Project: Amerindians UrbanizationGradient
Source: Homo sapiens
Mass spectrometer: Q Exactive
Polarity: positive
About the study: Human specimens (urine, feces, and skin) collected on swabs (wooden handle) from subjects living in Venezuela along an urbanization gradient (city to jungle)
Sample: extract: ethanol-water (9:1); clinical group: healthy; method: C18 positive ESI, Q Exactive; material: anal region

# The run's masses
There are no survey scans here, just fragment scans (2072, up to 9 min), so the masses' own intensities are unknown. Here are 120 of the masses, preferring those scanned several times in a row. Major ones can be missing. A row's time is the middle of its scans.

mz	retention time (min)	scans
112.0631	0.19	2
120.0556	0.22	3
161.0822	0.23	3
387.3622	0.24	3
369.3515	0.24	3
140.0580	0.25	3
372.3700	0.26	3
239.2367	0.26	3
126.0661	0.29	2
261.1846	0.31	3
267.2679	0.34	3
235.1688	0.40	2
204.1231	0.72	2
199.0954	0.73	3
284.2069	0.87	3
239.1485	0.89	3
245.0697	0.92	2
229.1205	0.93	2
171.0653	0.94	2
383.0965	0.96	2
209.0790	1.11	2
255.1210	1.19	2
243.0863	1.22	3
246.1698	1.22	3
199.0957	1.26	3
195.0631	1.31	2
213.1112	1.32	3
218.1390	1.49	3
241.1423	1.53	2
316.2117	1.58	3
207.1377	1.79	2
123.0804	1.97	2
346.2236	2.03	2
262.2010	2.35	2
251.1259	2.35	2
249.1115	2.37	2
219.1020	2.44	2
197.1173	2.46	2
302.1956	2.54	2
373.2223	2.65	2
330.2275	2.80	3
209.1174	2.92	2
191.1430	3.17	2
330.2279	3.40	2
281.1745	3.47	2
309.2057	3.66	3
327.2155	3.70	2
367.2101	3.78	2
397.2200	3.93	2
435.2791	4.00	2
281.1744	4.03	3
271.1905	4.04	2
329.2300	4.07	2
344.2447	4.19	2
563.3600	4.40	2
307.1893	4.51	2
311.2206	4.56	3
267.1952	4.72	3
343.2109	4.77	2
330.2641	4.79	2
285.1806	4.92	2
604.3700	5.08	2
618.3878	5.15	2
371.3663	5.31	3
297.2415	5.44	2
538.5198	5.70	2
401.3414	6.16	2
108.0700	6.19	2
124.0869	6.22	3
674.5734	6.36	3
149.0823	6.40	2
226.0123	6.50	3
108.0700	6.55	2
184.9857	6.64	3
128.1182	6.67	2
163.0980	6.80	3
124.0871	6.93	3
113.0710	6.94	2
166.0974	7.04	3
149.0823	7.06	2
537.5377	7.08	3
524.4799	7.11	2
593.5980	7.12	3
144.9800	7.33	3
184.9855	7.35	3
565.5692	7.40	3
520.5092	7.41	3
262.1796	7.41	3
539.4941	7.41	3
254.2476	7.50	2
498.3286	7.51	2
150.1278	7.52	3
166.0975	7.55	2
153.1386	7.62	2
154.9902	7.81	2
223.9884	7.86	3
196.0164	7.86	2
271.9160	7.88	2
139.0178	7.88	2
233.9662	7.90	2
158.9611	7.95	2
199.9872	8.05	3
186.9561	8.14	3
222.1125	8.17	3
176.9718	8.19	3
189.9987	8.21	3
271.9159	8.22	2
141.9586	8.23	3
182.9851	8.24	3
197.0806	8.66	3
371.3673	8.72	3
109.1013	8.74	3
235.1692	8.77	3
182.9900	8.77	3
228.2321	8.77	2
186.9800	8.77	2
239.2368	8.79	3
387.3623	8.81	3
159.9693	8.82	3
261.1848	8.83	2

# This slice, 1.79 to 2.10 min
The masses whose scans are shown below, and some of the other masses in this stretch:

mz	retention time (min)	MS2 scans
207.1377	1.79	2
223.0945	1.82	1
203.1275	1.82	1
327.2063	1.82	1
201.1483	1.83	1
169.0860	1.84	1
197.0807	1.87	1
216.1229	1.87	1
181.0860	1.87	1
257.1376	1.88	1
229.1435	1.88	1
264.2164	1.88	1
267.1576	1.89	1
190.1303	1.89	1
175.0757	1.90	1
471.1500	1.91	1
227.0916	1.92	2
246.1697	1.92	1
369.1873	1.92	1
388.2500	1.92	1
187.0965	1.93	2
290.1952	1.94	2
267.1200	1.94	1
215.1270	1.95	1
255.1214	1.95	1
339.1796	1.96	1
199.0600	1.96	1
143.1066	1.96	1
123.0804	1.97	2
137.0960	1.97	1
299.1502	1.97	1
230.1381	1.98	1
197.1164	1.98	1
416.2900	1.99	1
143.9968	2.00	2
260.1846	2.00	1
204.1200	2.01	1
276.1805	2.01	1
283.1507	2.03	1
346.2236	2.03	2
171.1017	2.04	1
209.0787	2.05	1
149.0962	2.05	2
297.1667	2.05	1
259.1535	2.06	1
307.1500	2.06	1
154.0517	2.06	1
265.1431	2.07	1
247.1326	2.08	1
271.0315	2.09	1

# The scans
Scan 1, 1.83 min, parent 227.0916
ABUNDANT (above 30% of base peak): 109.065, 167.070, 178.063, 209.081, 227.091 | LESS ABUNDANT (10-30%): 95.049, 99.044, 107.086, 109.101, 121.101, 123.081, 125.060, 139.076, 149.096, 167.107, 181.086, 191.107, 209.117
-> The ion is C11H15O5+.
Peaks: 95.049: C6H7O+ | 99.044: C5H7O2+ | 107.086: C8H11+ | 109.065: C7H9O+ | 109.101: C8H13+ | 125.060: C7H9O2+ | 139.076: C8H11O2+ | 149.096: C10H13O+ | 167.070: C9H11O3+ | 178.063: C10H10O3+• | 181.086: C10H13O3+ | 209.081: C11H13O4+ | 227.091: C11H15O5+ (precursor)

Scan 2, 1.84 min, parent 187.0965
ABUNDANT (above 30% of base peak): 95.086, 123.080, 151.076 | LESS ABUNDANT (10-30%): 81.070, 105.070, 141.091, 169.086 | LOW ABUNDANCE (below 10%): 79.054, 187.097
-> The ion is C9H15O4+.
Peaks: 79.054: C6H7+ | 81.070: C6H9+ | 95.086: C7H11+ | 105.070: C8H9+ | 141.091: C8H13O2+ | 151.076: C9H11O2+ | 169.086: C9H13O3+ | 187.097: C9H15O4+ (precursor)

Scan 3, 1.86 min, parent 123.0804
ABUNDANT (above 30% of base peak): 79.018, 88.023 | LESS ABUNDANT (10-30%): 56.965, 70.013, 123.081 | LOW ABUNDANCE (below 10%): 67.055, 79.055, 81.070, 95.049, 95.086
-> C8H11O+; most likely C8H10O as [M+H]+. No structure assigned.
Peaks: 67.055: C5H7+ | 79.018: C5H3O+ | 79.055: C6H7+ | 81.070: C6H9+ | 95.049: C6H7O+ | 95.086: C7H11+

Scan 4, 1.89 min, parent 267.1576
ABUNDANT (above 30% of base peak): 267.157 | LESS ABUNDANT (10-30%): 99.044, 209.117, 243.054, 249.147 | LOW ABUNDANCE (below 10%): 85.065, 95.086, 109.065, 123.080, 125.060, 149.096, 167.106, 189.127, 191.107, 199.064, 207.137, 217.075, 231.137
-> Losses from the precursor: H2O to 249.147, 2 H2O to 231.137, C2H4O2 to 207.137. By mass alone: 95.086 C7H11+, 85.065 C5H9O+.

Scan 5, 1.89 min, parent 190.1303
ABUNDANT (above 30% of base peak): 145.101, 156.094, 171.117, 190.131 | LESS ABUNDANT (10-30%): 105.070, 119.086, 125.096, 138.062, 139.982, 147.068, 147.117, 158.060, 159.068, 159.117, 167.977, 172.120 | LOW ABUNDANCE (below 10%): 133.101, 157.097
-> Best ion formula, uncertain: C13H17O+. The selected precursor is its M+1 isotope peak.

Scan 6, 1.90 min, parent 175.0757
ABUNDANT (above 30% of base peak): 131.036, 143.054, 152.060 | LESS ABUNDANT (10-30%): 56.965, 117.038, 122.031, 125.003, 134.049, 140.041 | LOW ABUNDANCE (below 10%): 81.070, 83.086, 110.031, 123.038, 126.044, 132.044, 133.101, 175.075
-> The ion is C11H11O2+. A better scan would help confirm this. Some main peaks are unassigned, so the spectrum may be mixed.

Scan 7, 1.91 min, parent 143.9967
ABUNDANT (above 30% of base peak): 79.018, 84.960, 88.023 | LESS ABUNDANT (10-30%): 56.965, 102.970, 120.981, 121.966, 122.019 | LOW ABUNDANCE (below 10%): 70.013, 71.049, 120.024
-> Reads as inorganic or metal-containing ion. A better scan would help confirm this.

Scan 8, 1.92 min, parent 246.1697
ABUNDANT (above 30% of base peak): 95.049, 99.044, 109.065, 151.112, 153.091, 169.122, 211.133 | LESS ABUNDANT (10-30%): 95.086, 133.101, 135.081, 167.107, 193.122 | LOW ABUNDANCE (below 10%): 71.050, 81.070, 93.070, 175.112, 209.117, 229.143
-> The ion is C12H24NO4+.
Peaks: 71.050: C4H7O+ | 81.070: C6H9+ | 93.070: C7H9+ | 95.049: C6H7O+ | 95.086: C7H11+ | 99.044: C5H7O2+ | 109.065: C7H9O+ | 135.081: C9H11O+ | 151.112: C10H15O+ | 153.091: C9H13O2+ | 167.107: C10H15O2+ | 169.122: C10H17O2+ | 175.112: C12H15O+ | 193.122: C12H17O2+ | 211.133: C12H19O3+ | 229.143: C12H21O4+

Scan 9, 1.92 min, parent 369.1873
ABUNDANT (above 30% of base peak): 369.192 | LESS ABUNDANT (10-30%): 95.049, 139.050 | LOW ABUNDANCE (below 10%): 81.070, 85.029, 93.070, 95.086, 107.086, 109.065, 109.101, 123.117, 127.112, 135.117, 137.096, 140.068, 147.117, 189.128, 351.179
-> By mass alone: 147.117 C11H15+, 139.050 C6H7N2O2+, 135.117 C10H15+, 123.117 C9H15+, 109.101 C8H13+, 109.065 C7H9O+, 107.086 C8H11+, 95.086 C7H11+, 93.070 C7H9+, 85.029 C4H5O2+, 81.070 C6H9+. Tentative formulas, best first: C15H25N6O5+, score 0.24.

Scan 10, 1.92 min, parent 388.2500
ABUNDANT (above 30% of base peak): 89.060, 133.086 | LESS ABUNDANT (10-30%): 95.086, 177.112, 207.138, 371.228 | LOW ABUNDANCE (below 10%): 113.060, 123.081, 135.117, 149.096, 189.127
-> By mass alone: 95.086 C7H11+, 89.060 C4H9O2+. Commonly read as 89.060 (polyethylene glycol unit), though other structures fit.

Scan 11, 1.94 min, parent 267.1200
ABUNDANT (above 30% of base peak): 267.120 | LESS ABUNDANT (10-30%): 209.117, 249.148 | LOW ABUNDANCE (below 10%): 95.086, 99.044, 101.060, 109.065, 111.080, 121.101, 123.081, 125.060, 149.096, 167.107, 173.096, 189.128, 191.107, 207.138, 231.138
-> C12H20NaO5+; most likely C12H20O5 as [M+Na]+. No structure assigned.
Peaks: 95.086: C7H11+ | 99.044: C5H7O2+ | 101.060: C5H9O2+ | 109.065: C7H9O+ | 111.080: C7H11O+ | 125.060: C7H9O2+ | 149.096: C10H13O+ | 167.107: C10H15O2+ | 173.096: C12H13O+ | 191.107: C12H15O2+ | 209.117: C12H17O3+ | 267.120: C12H20NaO5+ (precursor)

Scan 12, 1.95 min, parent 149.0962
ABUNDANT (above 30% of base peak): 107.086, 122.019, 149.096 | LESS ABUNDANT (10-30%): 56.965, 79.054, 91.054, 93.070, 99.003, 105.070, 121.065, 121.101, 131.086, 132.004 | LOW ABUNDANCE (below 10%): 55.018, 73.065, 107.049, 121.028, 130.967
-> The ion is C10H13O+.
Peaks: 55.018: C3H3O+ | 73.065: C4H9O+ | 79.054: C6H7+ | 91.054: C7H7+ | 93.070: C7H9+ | 105.070: C8H9+ | 107.049: C7H7O+ | 107.086: C8H11+ | 121.065: C8H9O+ | 131.086: C10H11+ | 149.096: C10H13O+ (precursor)

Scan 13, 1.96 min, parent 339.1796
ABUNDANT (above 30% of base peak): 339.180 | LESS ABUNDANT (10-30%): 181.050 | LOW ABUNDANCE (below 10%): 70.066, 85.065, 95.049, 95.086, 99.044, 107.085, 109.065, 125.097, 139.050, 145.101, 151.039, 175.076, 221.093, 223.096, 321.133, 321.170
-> Losses from the precursor: H2O to 321.170. By mass alone: 145.101 C11H13+, 139.050 C6H7N2O2+, 107.085 C8H11+, 95.086 C7H11+, 70.066 C4H8N+.

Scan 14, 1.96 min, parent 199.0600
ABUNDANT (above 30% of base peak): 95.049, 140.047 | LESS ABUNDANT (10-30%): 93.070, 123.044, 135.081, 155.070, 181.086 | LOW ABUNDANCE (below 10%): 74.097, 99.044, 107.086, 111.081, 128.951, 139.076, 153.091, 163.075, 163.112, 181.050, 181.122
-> Tentatively Syringic acid, COc1cc(C(=O)O)cc(OC)c1O or a related isomer (C9H10O5, [M+H]+). Likely class: Benzene and substituted derivatives.
Structure candidates for C9H10O5 [M+H]+, most likely first: Syringic acid, COc1cc(C(=O)O)cc(OC)c1O: 0.29 | 3-Hydroxy-4,5-dimethoxybenzoic acid, COc1cc(C(=O)O)cc(O)c1OC: 0.16 | not listed: 0.55
Peaks: 93.070: C7H9+ | 95.049: C6H7O+ | 99.044: C5H7O2+ | 111.081: C7H11O+ | 123.044: C7H7O2+ | 140.047: C7H8O3+• | 155.070: C8H11O3+ | 181.050: C9H9O4+

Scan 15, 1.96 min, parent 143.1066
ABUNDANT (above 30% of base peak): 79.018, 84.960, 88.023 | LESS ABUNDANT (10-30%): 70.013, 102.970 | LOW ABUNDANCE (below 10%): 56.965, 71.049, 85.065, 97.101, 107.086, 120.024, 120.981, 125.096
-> C8H15O2+; most likely C8H14O2 as [M+H]+. No structure assigned. Some main peaks are unassigned, so the spectrum may be mixed.

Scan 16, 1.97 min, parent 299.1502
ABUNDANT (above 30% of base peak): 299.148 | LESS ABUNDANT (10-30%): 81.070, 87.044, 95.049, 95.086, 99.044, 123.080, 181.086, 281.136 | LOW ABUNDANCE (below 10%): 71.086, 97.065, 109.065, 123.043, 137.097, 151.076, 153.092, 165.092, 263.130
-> Best ion formula, uncertain: C15H23O6+. A better scan would help confirm this.
Peaks: 71.086: C5H11+ | 81.070: C6H9+ | 87.044: C4H7O2+ | 95.049: C6H7O+ | 95.086: C7H11+ | 97.065: C6H9O+ | 99.044: C5H7O2+ | 109.065: C7H9O+ | 137.097: C9H13O+ | 151.076: C9H11O2+ | 153.092: C9H13O2+ | 165.092: C10H13O2+ | 181.086: C10H13O3+ | 299.148: C15H23O6+ (precursor)

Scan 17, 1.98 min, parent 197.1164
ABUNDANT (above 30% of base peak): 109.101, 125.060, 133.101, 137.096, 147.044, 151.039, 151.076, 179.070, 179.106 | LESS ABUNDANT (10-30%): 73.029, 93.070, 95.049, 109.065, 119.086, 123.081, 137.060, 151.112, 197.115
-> Losses from the precursor: H2O to 179.106, CH2O2 to 151.112, C2H6O to 151.076, C2H4O2 to 137.096. By mass alone: 125.060 C7H9O2+, 119.086 C9H11+, 109.101 C8H13+, 109.065 C7H9O+, 93.070 C7H9+, 73.029 C3H5O2+.

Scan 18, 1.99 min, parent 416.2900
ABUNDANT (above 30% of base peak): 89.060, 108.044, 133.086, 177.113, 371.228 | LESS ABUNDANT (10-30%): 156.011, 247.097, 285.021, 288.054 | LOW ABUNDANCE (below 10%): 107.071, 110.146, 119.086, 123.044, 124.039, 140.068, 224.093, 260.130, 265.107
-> By mass alone: 119.086 C9H11+, 107.071 C4H11O3+, 89.060 C4H9O2+. Commonly read as 89.060 (polyethylene glycol unit), though other structures fit.

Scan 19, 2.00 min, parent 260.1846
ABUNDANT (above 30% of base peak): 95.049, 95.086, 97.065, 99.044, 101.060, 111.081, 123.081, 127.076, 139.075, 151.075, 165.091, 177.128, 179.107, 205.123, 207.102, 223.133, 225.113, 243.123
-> C13H26NO4+; most likely C13H22O4 as [M+NH4]+. No structure assigned.
Peaks: 95.049: C6H7O+ | 95.086: C7H11+ | 97.065: C6H9O+ | 99.044: C5H7O2+ | 101.060: C5H9O2+ | 111.081: C7H11O+ | 127.076: C7H11O2+ | 139.075: C8H11O2+ | 165.091: C10H13O2+ | 177.128: C12H17O+ | 179.107: C11H15O2+

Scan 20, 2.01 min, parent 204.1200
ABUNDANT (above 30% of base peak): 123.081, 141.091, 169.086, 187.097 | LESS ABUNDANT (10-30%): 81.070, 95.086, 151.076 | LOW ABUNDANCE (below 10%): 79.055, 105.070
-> Not annotated.

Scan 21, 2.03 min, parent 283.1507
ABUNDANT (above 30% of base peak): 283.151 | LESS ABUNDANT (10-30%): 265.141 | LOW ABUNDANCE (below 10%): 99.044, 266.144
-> C13H24NaO5+; most likely C13H24O5 as [M+Na]+. No structure assigned.
Peaks: 99.044: C5H7O2+ | 265.141: C13H22NaO4+ | 283.151: C13H24NaO5+ (precursor)

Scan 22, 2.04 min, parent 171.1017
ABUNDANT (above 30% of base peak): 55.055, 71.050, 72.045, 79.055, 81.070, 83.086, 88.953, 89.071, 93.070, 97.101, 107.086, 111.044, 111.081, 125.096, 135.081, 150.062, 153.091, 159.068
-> C9H15O3+; most likely C9H14O3 as [M+H]+. No structure assigned.
Peaks: 55.055: C4H7+ | 71.050: C4H7O+ | 79.055: C6H7+ | 81.070: C6H9+ | 83.086: C6H11+ | 93.070: C7H9+ | 97.101: C7H13+ | 107.086: C8H11+ | 111.044: C6H7O2+ | 111.081: C7H11O+ | 135.081: C9H11O+ | 153.091: C9H13O2+

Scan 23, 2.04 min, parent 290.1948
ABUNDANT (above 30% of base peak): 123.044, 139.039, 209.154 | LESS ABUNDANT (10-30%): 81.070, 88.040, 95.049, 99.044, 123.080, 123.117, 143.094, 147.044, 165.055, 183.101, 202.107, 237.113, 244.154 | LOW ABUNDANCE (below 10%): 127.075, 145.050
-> Best ion formula, uncertain: C14H28NO5+. A better scan would help confirm this.
Peaks: 81.070: C6H9+ | 88.040: C3H6NO2+ | 95.049: C6H7O+ | 99.044: C5H7O2+ | 123.044: C7H7O2+ | 123.117: C9H15+ | 127.075: C7H11O2+ | 139.039: C7H7O3+ | 145.050: C6H9O4+ | 147.044: C9H7O2+ | 202.107: C9H16NO4+ | 209.154: C13H21O2+ | 244.154: C12H22NO4+

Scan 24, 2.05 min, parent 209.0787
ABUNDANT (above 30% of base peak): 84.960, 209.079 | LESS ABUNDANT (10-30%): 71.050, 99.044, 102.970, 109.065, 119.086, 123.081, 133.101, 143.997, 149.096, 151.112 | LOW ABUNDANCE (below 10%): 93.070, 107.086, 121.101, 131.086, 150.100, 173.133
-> Best ion formula, uncertain: C9H14NaO4+.

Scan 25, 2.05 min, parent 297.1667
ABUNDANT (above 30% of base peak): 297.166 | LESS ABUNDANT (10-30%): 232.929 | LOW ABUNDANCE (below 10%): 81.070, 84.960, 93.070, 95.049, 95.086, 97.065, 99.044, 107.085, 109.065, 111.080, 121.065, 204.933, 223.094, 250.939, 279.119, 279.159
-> Reads as inorganic or metal-containing ion. A better scan would help confirm this.

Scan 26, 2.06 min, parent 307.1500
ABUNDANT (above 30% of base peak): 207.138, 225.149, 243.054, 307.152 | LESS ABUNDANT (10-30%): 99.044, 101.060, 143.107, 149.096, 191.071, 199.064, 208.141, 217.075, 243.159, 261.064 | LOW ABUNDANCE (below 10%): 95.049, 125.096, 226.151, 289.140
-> C15H24NaO5+; most likely C15H24O5 as [M+Na]+. No structure assigned.
Peaks: 95.049: C6H7O+ | 99.044: C5H7O2+ | 101.060: C5H9O2+ | 143.107: C8H15O2+ | 149.096: C10H13O+ | 207.138: C13H19O2+ | 225.149: C13H21O3+ | 243.159: C13H23O4+ | 289.140: C15H22NaO4+ | 307.152: C15H24NaO5+ (precursor)

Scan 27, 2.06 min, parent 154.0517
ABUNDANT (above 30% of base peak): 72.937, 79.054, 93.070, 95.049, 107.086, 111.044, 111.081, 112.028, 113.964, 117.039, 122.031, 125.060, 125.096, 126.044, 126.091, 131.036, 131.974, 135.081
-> By mass alone: 111.044 C6H7O2+, 79.054 C6H7+.

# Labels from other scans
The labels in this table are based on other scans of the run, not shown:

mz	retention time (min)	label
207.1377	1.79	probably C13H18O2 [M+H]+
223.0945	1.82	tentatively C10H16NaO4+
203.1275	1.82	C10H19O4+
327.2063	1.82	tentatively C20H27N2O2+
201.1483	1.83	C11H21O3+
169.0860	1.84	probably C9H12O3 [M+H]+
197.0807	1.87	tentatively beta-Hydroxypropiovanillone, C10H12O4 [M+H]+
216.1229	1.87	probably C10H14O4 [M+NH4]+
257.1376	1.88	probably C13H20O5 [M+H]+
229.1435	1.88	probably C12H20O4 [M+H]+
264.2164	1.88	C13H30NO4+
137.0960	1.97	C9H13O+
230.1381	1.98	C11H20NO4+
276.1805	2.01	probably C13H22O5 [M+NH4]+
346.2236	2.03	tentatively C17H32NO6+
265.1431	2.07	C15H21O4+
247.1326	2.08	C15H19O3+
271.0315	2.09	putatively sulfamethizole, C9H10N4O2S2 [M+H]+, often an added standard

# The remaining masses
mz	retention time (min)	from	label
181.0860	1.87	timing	probably [M+H-H2O]+ of the molecule that gives 216.1229 (C10H14O4)
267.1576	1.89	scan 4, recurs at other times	no label (perhaps background, or a peak's tail)
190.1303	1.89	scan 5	perhaps an isotope peak of C13H17O+
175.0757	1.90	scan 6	probably C11H11O2+ (the spectrum may be mixed)
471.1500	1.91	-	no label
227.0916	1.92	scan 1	C11H15O5+
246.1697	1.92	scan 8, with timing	probably [M+NH4]+ of the molecule that gives 229.1435 (C12H20O4)
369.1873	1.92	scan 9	no label
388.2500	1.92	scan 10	no label
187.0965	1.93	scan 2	C9H15O4+
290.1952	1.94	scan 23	tentatively C14H28NO5+
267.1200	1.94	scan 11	probably C12H20O5 [M+Na]+
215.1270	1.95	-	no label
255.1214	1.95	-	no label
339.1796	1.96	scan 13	no label
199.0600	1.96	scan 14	tentatively Syringic acid or an isomer, C9H10O5 [M+H]+
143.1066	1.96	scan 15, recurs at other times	probably C8H14O2 [M+H]+ (the spectrum may be mixed) (perhaps background, or a peak's tail)
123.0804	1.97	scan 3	probably C8H10O [M+H]+
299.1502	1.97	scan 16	tentatively C15H23O6+
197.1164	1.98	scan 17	no label
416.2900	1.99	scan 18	no label
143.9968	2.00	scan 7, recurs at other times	probably an inorganic or metal-containing ion (perhaps background, or a peak's tail)
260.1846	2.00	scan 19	probably C13H22O4 [M+NH4]+
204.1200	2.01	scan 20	no label
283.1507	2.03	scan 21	probably C13H24O5 [M+Na]+
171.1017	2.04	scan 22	probably C9H14O3 [M+H]+
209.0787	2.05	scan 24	tentatively C9H14NaO4+
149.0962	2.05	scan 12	C10H13O+
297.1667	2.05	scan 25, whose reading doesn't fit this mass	no label
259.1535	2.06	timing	probably [M+H]+ of the molecule that gives 276.1805 (C13H22O5)
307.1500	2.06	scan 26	probably C15H24O5 [M+Na]+
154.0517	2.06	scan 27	no label

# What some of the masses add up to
- At 1.87 min, 2 masses probably come from one molecule, C10H14O4: 216.1229 [M+NH4]+ and 181.0860 [M+H-H2O]+.
- At 1.88 min, 2 masses probably come from one molecule, C12H20O4: 229.1435 [M+H]+ and 246.1697 [M+NH4]+.
- At 2.01 min, 2 masses probably come from one molecule, C13H22O5: 276.1805 [M+NH4]+ and 259.1535 [M+H]+.